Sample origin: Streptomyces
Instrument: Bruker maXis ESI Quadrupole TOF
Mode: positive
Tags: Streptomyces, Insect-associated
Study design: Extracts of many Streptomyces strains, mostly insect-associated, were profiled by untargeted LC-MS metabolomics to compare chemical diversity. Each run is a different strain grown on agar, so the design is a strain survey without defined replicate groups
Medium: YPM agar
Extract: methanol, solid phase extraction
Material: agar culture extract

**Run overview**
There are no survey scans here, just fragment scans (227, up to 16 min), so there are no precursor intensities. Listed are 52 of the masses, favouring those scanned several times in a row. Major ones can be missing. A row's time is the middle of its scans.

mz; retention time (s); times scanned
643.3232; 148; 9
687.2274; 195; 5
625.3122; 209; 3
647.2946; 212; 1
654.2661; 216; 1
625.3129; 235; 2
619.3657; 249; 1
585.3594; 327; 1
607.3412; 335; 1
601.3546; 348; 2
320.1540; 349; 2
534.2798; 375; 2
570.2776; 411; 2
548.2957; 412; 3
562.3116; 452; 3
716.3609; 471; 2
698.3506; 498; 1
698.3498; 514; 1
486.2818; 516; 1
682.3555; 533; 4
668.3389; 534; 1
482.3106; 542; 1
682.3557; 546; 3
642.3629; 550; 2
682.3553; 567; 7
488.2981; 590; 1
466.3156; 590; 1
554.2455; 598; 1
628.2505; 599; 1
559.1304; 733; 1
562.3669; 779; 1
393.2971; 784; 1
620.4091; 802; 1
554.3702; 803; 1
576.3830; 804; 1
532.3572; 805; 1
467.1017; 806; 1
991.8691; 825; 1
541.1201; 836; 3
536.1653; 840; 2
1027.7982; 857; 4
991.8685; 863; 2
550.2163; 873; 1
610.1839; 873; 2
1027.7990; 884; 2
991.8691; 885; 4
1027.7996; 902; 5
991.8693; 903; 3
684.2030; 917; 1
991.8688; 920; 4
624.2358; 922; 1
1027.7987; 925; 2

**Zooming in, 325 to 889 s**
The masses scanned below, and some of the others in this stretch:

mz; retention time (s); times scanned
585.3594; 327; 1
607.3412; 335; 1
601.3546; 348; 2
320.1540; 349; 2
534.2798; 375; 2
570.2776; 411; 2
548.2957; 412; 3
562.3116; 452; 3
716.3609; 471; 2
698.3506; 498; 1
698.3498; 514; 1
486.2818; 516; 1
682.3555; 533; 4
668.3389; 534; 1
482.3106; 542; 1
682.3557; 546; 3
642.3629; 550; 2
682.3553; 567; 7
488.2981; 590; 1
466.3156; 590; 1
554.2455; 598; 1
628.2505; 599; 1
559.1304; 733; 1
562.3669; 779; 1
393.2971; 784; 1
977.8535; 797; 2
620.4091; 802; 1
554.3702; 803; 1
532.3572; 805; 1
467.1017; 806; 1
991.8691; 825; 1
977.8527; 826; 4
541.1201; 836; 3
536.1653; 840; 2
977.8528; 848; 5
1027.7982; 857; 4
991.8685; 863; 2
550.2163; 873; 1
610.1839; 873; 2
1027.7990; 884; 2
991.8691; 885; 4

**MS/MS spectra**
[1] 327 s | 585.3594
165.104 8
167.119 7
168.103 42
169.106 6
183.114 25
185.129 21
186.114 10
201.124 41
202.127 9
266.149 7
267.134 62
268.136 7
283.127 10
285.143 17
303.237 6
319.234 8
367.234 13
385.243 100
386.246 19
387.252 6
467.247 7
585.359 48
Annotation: C27H48N6O8, [M+H]+: dehydroxynocardamine or an isomer (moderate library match). O=C1CCC(=O)NCCCCCN(O)C(=O)CCC(=O)NCCCCCN(O)C(=O)CCC(=O)NCCCCCN1

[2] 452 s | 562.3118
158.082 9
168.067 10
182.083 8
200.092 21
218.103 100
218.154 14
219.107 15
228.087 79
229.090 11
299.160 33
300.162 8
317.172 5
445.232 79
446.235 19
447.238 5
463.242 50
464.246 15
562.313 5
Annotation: Ranked ion formulas (unconfirmed): C27H49NO9P+, score 0.21.

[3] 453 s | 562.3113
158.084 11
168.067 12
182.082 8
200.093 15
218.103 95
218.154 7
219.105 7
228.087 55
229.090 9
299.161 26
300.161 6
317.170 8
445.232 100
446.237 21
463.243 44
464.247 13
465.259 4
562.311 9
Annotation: Ranked ion formulas (unconfirmed): C27H49NO9P+, score 0.18.

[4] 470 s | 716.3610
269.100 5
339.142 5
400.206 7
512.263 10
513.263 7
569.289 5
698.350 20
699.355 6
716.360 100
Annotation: Mass differences fit H2O to 698.350. Ranked ion formulas (unconfirmed): C45H50NO7+, score 0.22; C36H55NNaO12+, score 0.15.

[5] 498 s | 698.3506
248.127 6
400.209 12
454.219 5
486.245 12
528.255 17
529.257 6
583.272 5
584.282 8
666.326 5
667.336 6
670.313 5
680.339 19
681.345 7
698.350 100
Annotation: Mass differences fit CH4O to 666.326. Ranked ion formulas (unconfirmed): C38H52NO11+, score 0.71; C45H48NO6+, score 0.15. Top candidate: [M+H]+ of C38H51NO11.

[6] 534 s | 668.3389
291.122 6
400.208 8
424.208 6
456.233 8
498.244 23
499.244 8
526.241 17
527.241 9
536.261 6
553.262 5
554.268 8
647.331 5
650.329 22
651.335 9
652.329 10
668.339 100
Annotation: Best formula C36H44F3N5O4 as [M+H]+; not identified further.

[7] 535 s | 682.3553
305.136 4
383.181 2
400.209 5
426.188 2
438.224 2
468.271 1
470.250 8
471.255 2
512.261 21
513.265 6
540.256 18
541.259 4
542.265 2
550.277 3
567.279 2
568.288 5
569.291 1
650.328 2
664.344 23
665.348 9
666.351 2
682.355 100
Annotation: C36H53NNaO10+; most likely C36H53NO10 as [M+Na]+. No structure assigned. (p = 0.96).
Ranked candidates for C36H53NO10 [M+Na]+: CC=CC=CC1OC(O)(C(CC)C(=O)NCC=CC=C(C)C(OC)C(C)C2CC(O)C(C=CC=CC=CC(=O)O)O2)CC(O)C1(C)O 0.47 | CC=CC=CC1OC(O)(C(CC)C(=O)NCC=CC(C)=CC(OC)C(C)C2CC(O)C(C=CC=CC=CC(=O)O)O2)CC(O)C1(C)O 0.20 | not listed 0.33

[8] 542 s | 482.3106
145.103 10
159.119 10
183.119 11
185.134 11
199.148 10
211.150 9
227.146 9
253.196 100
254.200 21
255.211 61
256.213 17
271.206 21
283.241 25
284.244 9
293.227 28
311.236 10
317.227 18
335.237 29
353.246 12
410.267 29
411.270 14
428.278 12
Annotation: Composition C26H44NO7+; not identified further. (p = 0.99)

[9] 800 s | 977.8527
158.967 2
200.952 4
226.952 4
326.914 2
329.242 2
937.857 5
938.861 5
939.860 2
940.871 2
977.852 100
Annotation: Reads as siloxane background ion. This scan alone may not settle the call. (p = 0.93)

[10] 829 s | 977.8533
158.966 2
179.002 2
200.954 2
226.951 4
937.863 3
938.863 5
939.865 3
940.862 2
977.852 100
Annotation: Reads as siloxane background ion. This scan alone may not settle the call. (p = 0.93)

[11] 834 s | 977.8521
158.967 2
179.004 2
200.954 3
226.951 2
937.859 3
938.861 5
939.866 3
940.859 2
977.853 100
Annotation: Reads as siloxane background ion. This scan alone may not settle the call. (p = 0.93)

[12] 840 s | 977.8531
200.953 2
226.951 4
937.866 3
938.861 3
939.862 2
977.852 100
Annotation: Reads as siloxane background ion. This scan alone may not settle the call. (p = 0.93)

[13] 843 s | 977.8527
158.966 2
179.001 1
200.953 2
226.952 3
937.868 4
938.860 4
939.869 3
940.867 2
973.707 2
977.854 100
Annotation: Reads as siloxane background ion. This scan alone may not settle the call. (p = 0.93)

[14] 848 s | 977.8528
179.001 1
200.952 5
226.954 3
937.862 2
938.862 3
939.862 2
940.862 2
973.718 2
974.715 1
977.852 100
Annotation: Reads as siloxane background ion. This scan alone may not settle the call. (p = 0.93)

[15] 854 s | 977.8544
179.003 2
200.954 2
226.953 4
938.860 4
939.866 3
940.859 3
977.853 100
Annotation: Reads as siloxane background ion. This scan alone may not settle the call. (p = 0.93)

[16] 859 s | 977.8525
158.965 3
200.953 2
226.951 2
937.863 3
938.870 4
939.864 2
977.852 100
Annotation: Reads as siloxane background ion. This scan alone may not settle the call. (p = 0.93)

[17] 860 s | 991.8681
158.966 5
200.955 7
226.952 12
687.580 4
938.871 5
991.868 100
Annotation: Reads as siloxane background ion. This scan alone may not settle the call. (p = 0.93)

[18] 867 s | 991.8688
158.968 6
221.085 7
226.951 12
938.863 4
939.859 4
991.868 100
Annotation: Reads as siloxane background ion. This scan alone may not settle the call. (p = 0.93)

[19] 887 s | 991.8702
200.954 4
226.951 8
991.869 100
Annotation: Reads as siloxane background ion. This scan alone may not settle the call. (p = 0.93)

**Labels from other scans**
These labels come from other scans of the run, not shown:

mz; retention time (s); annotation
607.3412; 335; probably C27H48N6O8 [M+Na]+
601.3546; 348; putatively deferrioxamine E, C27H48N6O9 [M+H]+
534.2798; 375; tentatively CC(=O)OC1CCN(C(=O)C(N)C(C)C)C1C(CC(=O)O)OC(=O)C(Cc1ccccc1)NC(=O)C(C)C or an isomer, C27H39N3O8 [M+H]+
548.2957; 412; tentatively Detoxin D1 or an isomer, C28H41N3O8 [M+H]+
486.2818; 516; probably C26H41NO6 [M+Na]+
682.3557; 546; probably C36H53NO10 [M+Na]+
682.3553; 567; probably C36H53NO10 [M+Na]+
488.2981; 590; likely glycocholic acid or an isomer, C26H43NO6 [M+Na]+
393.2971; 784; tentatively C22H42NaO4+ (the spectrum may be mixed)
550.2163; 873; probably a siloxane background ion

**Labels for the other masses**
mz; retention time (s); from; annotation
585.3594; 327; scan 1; tentatively dehydroxynocardamine or an isomer, C27H48N6O8 [M+H]+
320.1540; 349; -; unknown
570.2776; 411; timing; probably [M+Na]+ of the molecule that gives 548.2957 (tentatively Detoxin D1 or an isomer)
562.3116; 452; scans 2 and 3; unknown
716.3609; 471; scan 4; unknown
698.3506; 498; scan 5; unknown
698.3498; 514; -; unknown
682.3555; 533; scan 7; probably C36H53NO10 [M+Na]+
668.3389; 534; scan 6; probably C36H44F3N5O4 [M+H]+
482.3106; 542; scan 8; C26H44NO7+
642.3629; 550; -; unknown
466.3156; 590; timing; probably [M+H]+ of the molecule that gives 488.2981 (likely glycocholic acid or an isomer)
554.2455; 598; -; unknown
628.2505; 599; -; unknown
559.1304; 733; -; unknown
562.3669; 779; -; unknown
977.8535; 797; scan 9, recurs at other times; probably a siloxane background ion (perhaps background, or a peak's tail)
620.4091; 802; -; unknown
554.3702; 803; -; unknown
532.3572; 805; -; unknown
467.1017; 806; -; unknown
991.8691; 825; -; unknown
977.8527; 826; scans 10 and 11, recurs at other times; probably a siloxane background ion (perhaps background, or a peak's tail)
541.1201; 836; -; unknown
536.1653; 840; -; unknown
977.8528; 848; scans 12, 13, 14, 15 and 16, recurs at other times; probably a siloxane background ion (perhaps background, or a peak's tail)
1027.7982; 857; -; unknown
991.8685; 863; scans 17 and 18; probably a siloxane background ion
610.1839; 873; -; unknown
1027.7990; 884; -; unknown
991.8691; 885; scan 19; probably a siloxane background ion

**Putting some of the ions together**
- At 412 s, 2 masses probably come from one molecule, tentatively Detoxin D1 or an isomer (C28H41N3O8): 548.2957 [M+H]+ and 570.2776 [M+Na]+.
- At 590 s, 2 masses probably come from one molecule, likely glycocholic acid or an isomer (C26H43NO6): 488.2981 [M+Na]+ and 466.3156 [M+H]+.